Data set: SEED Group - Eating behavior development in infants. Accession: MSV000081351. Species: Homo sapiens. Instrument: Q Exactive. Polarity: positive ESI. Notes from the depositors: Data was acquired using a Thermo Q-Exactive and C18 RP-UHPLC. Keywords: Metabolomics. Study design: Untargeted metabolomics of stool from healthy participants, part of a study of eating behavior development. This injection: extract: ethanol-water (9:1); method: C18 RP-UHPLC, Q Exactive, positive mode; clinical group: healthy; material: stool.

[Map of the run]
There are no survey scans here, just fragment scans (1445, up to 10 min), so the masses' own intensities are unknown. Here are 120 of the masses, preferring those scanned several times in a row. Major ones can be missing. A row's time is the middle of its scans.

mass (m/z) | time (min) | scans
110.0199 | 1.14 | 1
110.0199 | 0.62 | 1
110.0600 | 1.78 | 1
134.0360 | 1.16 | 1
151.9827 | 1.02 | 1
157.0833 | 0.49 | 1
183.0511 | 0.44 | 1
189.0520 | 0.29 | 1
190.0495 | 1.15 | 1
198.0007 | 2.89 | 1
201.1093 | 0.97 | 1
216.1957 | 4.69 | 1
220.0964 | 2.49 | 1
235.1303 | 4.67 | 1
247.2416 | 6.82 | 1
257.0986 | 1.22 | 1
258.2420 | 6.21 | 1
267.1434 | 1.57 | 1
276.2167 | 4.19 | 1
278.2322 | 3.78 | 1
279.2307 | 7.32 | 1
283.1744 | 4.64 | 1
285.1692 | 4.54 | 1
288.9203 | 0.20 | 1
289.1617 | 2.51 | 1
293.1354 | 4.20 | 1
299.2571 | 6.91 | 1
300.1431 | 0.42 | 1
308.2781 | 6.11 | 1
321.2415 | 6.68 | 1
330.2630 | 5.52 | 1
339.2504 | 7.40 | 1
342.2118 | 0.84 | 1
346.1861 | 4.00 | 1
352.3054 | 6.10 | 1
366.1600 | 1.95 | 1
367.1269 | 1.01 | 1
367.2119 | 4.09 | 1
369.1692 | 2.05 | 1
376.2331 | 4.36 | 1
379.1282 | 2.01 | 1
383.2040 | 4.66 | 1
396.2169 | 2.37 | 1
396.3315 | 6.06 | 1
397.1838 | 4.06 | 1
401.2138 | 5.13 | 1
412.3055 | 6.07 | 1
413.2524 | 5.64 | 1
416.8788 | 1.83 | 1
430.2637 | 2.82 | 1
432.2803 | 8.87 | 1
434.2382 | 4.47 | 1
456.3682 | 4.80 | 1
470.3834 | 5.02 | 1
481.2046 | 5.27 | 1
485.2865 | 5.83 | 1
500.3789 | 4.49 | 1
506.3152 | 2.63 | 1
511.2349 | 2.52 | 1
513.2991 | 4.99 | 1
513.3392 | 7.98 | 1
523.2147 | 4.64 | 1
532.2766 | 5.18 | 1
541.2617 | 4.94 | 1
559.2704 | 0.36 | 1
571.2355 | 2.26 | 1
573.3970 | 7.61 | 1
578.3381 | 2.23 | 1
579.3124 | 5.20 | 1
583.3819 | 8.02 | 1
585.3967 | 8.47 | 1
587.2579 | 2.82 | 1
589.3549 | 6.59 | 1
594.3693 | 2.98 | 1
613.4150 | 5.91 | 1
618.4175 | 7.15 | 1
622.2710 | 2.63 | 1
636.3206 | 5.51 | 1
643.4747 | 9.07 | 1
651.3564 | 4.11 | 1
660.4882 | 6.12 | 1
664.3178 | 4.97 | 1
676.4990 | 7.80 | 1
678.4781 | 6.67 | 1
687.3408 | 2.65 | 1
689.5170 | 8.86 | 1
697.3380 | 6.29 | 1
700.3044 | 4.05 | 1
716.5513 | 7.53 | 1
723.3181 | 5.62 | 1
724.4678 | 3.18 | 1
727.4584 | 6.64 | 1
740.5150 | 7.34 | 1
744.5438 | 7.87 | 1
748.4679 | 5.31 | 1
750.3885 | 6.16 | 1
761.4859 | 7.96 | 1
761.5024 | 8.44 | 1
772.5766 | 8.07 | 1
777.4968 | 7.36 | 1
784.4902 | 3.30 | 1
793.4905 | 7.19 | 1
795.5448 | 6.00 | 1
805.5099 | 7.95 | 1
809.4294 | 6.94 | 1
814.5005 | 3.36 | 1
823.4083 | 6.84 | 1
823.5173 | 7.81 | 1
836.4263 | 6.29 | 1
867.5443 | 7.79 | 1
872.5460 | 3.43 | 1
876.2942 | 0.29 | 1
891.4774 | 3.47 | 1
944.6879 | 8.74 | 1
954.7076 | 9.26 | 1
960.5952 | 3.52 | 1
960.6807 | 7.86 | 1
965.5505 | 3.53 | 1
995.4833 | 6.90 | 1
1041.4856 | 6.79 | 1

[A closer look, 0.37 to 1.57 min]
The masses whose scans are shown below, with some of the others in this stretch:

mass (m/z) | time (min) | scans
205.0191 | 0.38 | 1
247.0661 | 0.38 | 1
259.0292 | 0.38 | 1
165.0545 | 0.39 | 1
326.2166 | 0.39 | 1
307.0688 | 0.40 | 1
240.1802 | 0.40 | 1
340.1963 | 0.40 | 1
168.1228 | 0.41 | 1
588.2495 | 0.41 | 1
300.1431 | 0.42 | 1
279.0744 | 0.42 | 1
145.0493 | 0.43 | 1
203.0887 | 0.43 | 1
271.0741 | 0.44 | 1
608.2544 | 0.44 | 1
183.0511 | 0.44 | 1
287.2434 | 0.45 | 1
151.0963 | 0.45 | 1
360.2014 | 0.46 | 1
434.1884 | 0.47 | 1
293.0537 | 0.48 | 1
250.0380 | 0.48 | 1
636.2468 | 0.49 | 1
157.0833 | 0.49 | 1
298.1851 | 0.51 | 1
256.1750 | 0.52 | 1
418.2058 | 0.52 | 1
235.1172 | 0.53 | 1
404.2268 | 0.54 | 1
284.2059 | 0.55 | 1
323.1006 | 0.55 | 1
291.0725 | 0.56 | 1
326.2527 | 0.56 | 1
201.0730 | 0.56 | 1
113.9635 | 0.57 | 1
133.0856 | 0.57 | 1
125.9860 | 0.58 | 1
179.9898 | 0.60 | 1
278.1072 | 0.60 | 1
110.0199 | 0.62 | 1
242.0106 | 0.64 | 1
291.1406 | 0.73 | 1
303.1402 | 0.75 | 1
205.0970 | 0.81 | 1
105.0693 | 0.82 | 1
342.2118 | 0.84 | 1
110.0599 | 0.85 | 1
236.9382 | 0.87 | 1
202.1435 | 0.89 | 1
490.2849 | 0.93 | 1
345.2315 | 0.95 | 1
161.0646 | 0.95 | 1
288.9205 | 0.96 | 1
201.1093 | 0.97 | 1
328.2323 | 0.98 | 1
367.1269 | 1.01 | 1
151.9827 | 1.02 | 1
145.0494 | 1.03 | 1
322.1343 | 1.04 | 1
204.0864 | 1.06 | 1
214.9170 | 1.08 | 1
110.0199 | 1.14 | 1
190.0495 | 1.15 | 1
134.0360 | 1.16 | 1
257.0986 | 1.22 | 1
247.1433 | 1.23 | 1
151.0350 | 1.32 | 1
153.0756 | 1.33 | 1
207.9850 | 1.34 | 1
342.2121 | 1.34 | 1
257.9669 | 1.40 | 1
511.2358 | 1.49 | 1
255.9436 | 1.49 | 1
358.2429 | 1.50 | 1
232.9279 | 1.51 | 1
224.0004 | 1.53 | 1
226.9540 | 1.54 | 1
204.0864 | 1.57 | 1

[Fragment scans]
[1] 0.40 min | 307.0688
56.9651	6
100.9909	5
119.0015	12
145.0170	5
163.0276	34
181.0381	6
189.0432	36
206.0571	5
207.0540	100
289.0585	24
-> Reads as metal adduct ion.

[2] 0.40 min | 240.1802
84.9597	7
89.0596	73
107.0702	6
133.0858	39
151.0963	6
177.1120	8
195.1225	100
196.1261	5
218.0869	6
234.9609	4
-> Likely 3,6,9,12-Tetraoxatetradecan-1-ol, CCOCCOCCOCCOCCO (C10H22O5, [M+NH4]+). Class: Organooxygen compounds.
Assigned peaks: m/z 195.1225 C8H19O5+ loss of C2H7N | m/z 177.1120 C8H17O4+ | m/z 151.0963 C6H15O4+ loss of C4H11NO | m/z 107.0702 C4H11O3+ | m/z 89.0596 C4H9O2+
Structure candidates for C10H22O5 [M+NH4]+, most likely first: 3,6,9,12-Tetraoxatetradecan-1-ol, CCOCCOCCOCCOCCO (72%) | something else (28%)

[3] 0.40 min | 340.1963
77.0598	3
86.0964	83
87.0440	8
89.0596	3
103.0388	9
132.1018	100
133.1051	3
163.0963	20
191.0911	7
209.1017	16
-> Ion formula probably C14H30NO8+.
Assigned peaks: m/z 209.1017 C8H17O6+ | m/z 191.0911 C8H15O5+ | m/z 163.0963 C7H15O4+ | m/z 132.1018 C6H14NO2+ | m/z 103.0388 C4H7O3+ | m/z 87.0440 C4H7O2+ | m/z 86.0964 C5H12N+

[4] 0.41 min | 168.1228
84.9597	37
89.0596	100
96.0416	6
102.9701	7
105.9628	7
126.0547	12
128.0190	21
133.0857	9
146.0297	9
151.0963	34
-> [M+NH4]+ of C6H14O4; best candidate, uncertain: Triethylene glycol, OCCOCCOCCO. Class: Organooxygen compounds.
Assigned peaks: m/z 151.0963 C6H15O4+ loss of NH3 | m/z 89.0596 C4H9O2+
Structure candidates for C6H14O4 [M+NH4]+, most likely first: Triethylene glycol, OCCOCCOCCO (70%) | 1-[1-(1-hydroxyethoxy)ethoxy]ethanol, CC(O)OC(C)OC(C)O (4%) | something else (26%)

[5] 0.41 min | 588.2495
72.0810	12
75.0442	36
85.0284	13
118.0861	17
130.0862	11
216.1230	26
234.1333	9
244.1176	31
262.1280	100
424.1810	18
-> Ion C23H42NO16+, likely [M+H]+ of C23H41NO16; structure open.
Assigned peaks: m/z 424.1810 C17H30NO11+ | m/z 262.1280 C11H20NO6+ | m/z 244.1176 C11H18NO5+ | m/z 234.1333 C10H20NO5+ | m/z 216.1230 C10H18NO4+ | m/z 130.0862 C6H12NO2+ | m/z 118.0861 C5H12NO2+ | m/z 85.0284 C4H5O2+ | m/z 75.0442 C3H7O2+ | m/z 72.0810 C4H10N+

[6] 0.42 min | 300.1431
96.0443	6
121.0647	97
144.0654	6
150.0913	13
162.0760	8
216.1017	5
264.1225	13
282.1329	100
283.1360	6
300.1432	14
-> Ion C14H22NO6+, likely [M+H]+ of C14H21NO6; structure open.
Assigned peaks: m/z 300.1432 C14H22NO6+ precursor | m/z 282.1329 C14H20NO5+ loss of H2O | m/z 264.1225 C14H18NO4+ loss of 2 H2O | m/z 216.1017 C13H14NO2+ | m/z 162.0760 C6H12NO4+ | m/z 150.0913 C9H12NO+ | m/z 144.0654 C6H10NO3+ | m/z 121.0647 C8H9O+ | m/z 96.0443 C5H6NO+
Structure candidates for C14H21NO6 [M+H]+, most likely first: Oc1ccc(CCNCC2(O)OCC(O)C(O)C2O)cc1 (in silico) (6%) | OCC1OC(O)(CNCCc2ccc(O)cc2)C(O)C1O (in silico) (5%) | something else (89%)

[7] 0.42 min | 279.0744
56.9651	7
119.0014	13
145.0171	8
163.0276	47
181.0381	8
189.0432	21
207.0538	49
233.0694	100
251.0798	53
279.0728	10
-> Reads as metal adduct ion.

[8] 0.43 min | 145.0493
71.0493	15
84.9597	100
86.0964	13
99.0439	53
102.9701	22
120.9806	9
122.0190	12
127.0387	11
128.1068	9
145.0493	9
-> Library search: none. Formula: undetermined. Mass differences fit H2O to 127.0387, CH2O2 to 99.0439, C2H2O3 to 71.0493. Small ions: 71.0493 C4H7O+.

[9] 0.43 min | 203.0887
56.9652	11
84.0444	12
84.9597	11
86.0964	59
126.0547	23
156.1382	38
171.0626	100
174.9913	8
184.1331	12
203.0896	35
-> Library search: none. Formula: undetermined. Mass differences fit CH4O to 171.0626. Small ions: 84.0444 C4H6NO+.

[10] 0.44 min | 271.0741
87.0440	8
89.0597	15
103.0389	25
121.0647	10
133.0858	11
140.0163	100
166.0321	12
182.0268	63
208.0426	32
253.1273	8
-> Likely 3-(Cystein-S-yl)paracetamol, CC(=O)Nc1ccc(O)c(SCC(N)C(=O)O)c1 (C11H14N2O4S, [M+H]+). Class: Carboxylic acids and derivatives.
Assigned peaks: m/z 208.0426 C10H10NO2S+ loss of CH5NO2 | m/z 182.0268 C8H8NO2S+ loss of C3H7NO2 | m/z 166.0321 C8H8NOS+ | m/z 140.0163 C6H6NOS+ | m/z 121.0647 C8H9O+ | m/z 103.0389 C4H7O3+ | m/z 89.0597 C4H9O2+ | m/z 87.0440 C4H7O2+
Structure candidates for C11H14N2O4S [M+H]+, most likely first: 3-(Cystein-S-yl)paracetamol, CC(=O)Nc1ccc(O)c(SCC(N)C(=O)O)c1 (72%) | something else (28%)

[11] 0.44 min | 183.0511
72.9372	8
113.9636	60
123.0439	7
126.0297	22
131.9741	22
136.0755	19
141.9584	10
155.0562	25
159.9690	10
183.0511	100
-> Ion formula probably C6H7N4O3+.

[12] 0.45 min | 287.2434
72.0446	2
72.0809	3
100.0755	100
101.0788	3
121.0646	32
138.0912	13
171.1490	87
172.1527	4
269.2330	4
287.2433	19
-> [M+H]+ of C14H30N4O2; best candidate, uncertain: N1,N12-Diacetylspermine, CC(=O)NCCCNCCCCNCCCNC(C)=O.
Assigned peaks: m/z 287.2433 C14H31N4O2+ precursor | m/z 269.2330 C14H29N4O+ loss of H2O | m/z 171.1490 C9H19N2O+ | m/z 138.0912 C8H12NO+ | m/z 121.0646 C8H9O+ | m/z 100.0755 C5H10NO+
Structure candidates for C14H30N4O2 [M+H]+, most likely first: N1,N12-Diacetylspermine, CC(=O)NCCCNCCCCNCCCNC(C)=O (64%) | something else (36%)

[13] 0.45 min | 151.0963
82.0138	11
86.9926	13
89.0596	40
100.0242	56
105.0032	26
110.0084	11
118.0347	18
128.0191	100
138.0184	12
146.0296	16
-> Comes out with scan 4, and the two masses fit one molecule, C6H14O4, as [M+NH4]+ there and [M+H]+ here. So this ion is probably C6H15O4+.

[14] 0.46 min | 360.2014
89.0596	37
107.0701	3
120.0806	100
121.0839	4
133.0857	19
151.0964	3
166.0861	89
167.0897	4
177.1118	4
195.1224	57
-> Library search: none. Ranked ion formulas (unconfirmed): C17H30NO7+, score 0.89. Assuming C17H30NO7+: fragments: 195.1224 C8H19O5+, 177.1118 C8H17O4+, 166.0861 C9H12NO2+, 89.0596 C4H9O2+.

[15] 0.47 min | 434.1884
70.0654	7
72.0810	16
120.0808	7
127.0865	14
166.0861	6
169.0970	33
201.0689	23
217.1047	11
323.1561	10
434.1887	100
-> Ion C17H32N5O4S2+, likely [M+H]+ of C17H31N5O4S2; structure open. Class: Carboxylic acids and derivatives.
Assigned peaks: m/z 434.1887 C17H32N5O4S2+ precursor | m/z 323.1561 C12H27N4O2S2+ | m/z 217.1047 C14H17S+ | m/z 169.0970 C8H13N2O2+ | m/z 166.0861 C9H12NO2+ | m/z 127.0865 C6H11N2O+ | m/z 120.0808 C8H10N+ | m/z 72.0810 C4H10N+ | m/z 70.0654 C4H8N+

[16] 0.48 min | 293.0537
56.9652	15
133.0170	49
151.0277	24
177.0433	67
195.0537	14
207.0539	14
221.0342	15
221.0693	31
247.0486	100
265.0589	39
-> Reads as calcium adduct ion (CaC9H17O8+).

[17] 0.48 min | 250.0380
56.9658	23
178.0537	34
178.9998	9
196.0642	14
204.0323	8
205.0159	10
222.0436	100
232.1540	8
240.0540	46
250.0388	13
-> Reads as calcium adduct ion (CaC10H12NO4+).

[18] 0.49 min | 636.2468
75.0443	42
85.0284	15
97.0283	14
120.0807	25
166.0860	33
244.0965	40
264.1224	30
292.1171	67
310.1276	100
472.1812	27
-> Ion C27H42NO16+, likely [M+H]+ of C27H41NO16; structure open. Class: Organooxygen compounds.
Assigned peaks: m/z 472.1812 C21H30NO11+ | m/z 310.1276 C15H20NO6+ | m/z 292.1171 C15H18NO5+ | m/z 264.1224 C14H18NO4+ | m/z 244.0965 C14H14NO3+ | m/z 166.0860 C9H12NO2+ | m/z 120.0807 C8H10N+ | m/z 97.0283 C5H5O2+ | m/z 85.0284 C4H5O2+ | m/z 75.0443 C3H7O2+

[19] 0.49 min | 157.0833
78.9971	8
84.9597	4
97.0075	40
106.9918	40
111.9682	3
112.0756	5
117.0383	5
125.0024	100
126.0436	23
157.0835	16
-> Ion formula probably C6H14NaO3+. This scan alone may not settle the call. Some main peaks are unassigned, so the spectrum may be mixed.

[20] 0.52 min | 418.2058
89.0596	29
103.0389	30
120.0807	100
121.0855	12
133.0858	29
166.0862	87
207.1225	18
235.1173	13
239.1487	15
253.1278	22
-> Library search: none. Ranked ion formulas (unconfirmed): C19H32NO9+, score 0.81. The first would be C19H28O9 as [M+NH4]+. Assuming C19H32NO9+: fragments: 253.1278 C10H21O7+, 239.1487 C10H23O6+, 235.1173 C10H19O6+, 207.1225 C9H19O5+, 166.0862 C9H12NO2+, 103.0389 C4H7O3+, 89.0596 C4H9O2+.

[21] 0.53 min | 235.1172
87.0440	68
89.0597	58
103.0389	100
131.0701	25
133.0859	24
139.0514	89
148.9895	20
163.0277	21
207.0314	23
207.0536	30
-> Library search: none. Formula: undetermined. Mass differences fit C6H10O4 to 89.0597. Small ions: 131.0701 C6H11O3+, 103.0389 C4H7O3+, 89.0597 C4H9O2+, 87.0440 C4H7O2+. Often a marker: 89.0597 (polyethylene glycol unit); isomers are possible.

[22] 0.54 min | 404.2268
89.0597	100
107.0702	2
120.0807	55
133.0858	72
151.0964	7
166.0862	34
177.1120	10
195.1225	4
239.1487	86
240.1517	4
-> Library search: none. Ranked ion formulas (unconfirmed): C19H34NO8+, score 0.85. The first would be C19H30O8 as [M+NH4]+. Assuming C19H34NO8+: peaks explained: 239.1487 C10H23O6+, 195.1225 C8H19O5+, 177.1120 C8H17O4+, 166.0862 C9H12NO2+, 151.0964 C6H15O4+, 89.0597 C4H9O2+.

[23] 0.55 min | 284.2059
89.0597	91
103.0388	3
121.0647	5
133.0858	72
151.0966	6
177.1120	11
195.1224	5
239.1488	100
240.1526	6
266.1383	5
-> [M+NH4]+ of C12H26O6; best candidate, uncertain: 3,6,9,12,15-Pentaoxaheptadecan-1-ol, CCOCCOCCOCCOCCOCCO. Class: Organooxygen compounds.
Assigned peaks: m/z 239.1488 C10H23O6+ loss of C2H7N | m/z 195.1224 C8H19O5+ loss of C4H11NO | m/z 151.0966 C6H15O4+ | m/z 121.0647 C8H9O+ | m/z 89.0597 C4H9O2+
Structure candidates for C12H26O6 [M+NH4]+, most likely first: 3,6,9,12,15-Pentaoxaheptadecan-1-ol, CCOCCOCCOCCOCCOCCO (55%) | something else (45%)

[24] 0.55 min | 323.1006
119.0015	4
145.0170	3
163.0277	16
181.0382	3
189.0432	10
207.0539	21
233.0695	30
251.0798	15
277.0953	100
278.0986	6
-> Reads as metal adduct ion.

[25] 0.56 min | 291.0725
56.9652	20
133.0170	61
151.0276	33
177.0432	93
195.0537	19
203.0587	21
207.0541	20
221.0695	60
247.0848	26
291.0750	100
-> Reads as calcium adduct ion (CaC8H20O7Na+).

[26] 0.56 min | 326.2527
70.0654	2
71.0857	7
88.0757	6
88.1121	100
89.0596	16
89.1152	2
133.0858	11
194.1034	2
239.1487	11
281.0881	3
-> Ion formula probably C15H36NO6+. This spectrum alone may not be enough to confirm it.
Assigned peaks: m/z 239.1487 C10H23O6+ loss of C5H13N | m/z 89.0596 C4H9O2+ | m/z 71.0857 C5H11+

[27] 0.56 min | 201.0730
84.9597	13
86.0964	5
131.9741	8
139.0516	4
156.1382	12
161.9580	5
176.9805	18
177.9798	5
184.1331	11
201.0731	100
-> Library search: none. Formula: undetermined.

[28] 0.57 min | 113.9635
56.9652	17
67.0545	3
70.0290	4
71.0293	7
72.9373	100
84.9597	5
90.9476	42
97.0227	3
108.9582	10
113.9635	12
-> Reads as iron adduct ion (FeC2H4NO+).

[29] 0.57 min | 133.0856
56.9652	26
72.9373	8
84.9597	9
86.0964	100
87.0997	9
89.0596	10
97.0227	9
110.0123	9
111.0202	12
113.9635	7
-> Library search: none. Formula: undetermined. Small ions: 89.0596 C4H9O2+.

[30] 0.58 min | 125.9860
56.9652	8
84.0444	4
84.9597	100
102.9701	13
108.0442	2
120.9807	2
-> Reads as calcium adduct ion (CaC3H4NO2+).

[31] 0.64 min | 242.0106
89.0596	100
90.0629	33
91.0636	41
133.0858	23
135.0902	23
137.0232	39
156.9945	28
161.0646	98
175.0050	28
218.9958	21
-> Reads as iron adduct ion (FeC8H12NO4+).

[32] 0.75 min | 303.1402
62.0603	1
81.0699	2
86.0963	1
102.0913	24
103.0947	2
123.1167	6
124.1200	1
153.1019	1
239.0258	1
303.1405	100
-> Ion formula probably C12H24NaO7+. Another ion of the same compound would help confirm this.

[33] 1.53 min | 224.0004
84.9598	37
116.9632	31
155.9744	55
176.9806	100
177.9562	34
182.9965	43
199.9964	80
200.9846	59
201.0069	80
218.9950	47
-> Reads as inorganic or metal-containing ion.

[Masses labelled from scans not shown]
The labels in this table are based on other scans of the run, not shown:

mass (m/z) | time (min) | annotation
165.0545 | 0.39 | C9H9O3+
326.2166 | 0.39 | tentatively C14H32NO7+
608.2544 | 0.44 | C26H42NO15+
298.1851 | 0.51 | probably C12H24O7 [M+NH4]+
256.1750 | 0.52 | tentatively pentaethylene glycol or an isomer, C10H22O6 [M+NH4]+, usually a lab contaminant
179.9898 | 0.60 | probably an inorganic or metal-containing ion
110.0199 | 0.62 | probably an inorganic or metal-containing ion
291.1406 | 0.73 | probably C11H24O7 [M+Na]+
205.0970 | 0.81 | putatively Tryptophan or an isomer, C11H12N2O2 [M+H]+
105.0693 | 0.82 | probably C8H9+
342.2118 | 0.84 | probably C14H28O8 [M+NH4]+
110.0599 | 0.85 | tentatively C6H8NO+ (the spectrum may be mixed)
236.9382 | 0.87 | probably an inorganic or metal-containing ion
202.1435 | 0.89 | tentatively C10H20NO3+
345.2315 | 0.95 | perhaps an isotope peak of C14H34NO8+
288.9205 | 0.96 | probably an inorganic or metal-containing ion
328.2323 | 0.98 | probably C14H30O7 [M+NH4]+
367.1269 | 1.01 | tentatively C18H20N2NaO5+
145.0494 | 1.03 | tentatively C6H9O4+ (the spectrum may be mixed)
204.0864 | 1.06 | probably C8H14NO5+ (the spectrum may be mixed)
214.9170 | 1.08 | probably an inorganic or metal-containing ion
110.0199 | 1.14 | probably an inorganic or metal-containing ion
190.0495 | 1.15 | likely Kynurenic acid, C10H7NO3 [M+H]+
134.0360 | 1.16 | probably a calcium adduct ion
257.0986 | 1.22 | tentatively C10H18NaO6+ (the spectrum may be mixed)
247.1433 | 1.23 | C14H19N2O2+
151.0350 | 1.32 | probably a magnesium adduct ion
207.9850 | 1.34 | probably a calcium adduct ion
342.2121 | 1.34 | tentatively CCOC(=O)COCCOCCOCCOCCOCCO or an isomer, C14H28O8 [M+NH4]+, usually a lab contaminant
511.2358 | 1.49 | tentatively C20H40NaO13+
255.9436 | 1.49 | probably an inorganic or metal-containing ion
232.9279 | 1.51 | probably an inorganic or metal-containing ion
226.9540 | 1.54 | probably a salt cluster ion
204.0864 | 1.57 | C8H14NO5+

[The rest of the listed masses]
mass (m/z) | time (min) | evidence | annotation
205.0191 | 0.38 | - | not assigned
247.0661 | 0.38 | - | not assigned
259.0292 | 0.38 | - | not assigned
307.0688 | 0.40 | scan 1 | probably a metal adduct ion
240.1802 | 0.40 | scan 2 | likely 3,6,9,12-Tetraoxatetradecan-1-ol, C10H22O5 [M+NH4]+, usually a lab contaminant
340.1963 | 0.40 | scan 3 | tentatively C14H30NO8+
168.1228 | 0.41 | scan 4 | tentatively Triethylene glycol, C6H14O4 [M+NH4]+, usually a lab contaminant
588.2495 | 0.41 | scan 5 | probably C23H41NO16 [M+H]+
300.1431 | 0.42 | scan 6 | probably C14H21NO6 [M+H]+
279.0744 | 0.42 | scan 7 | probably a metal adduct ion
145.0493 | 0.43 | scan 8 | not assigned
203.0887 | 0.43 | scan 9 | not assigned
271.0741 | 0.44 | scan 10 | likely 3-(Cystein-S-yl)paracetamol, C11H14N2O4S [M+H]+
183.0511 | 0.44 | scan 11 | tentatively C6H7N4O3+
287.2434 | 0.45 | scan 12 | tentatively N1,N12-Diacetylspermine, C14H30N4O2 [M+H]+
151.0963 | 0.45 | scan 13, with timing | probably [M+H]+ of the molecule that gives 168.1228 (tentatively Triethylene glycol), usually a lab contaminant
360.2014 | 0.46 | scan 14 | not assigned
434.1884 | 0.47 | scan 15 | probably C17H31N5O4S2 [M+H]+
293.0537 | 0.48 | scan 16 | probably a calcium adduct ion
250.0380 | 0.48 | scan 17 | probably a calcium adduct ion
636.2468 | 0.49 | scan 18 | probably C27H41NO16 [M+H]+
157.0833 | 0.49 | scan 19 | tentatively C6H14NaO3+ (the spectrum may be mixed)
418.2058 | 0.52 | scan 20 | not assigned
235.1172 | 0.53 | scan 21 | not assigned
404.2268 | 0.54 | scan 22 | not assigned
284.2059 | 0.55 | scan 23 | tentatively 3,6,9,12,15-Pentaoxaheptadecan-1-ol, C12H26O6 [M+NH4]+, usually a lab contaminant
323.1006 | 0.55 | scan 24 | probably a metal adduct ion
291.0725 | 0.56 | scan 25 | probably a calcium adduct ion
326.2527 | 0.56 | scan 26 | tentatively C15H36NO6+
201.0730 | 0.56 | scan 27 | not assigned
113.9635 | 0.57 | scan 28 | probably an iron adduct ion
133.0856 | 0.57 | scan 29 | not assigned
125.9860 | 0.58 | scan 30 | probably a calcium adduct ion
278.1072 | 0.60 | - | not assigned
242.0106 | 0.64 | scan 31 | probably an iron adduct ion
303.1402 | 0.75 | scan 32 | tentatively C12H24NaO7+
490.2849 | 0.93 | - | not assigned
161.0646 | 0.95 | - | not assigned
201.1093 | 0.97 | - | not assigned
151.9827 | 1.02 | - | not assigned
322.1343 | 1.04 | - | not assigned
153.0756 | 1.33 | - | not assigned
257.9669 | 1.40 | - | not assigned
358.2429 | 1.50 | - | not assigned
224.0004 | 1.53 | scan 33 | probably an inorganic or metal-containing ion

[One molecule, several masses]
- At 0.41 min, 2 masses probably come from one molecule, tentatively Triethylene glycol (C6H14O4), usually a lab contaminant: 168.1228 [M+NH4]+ and 151.0963 [M+H]+.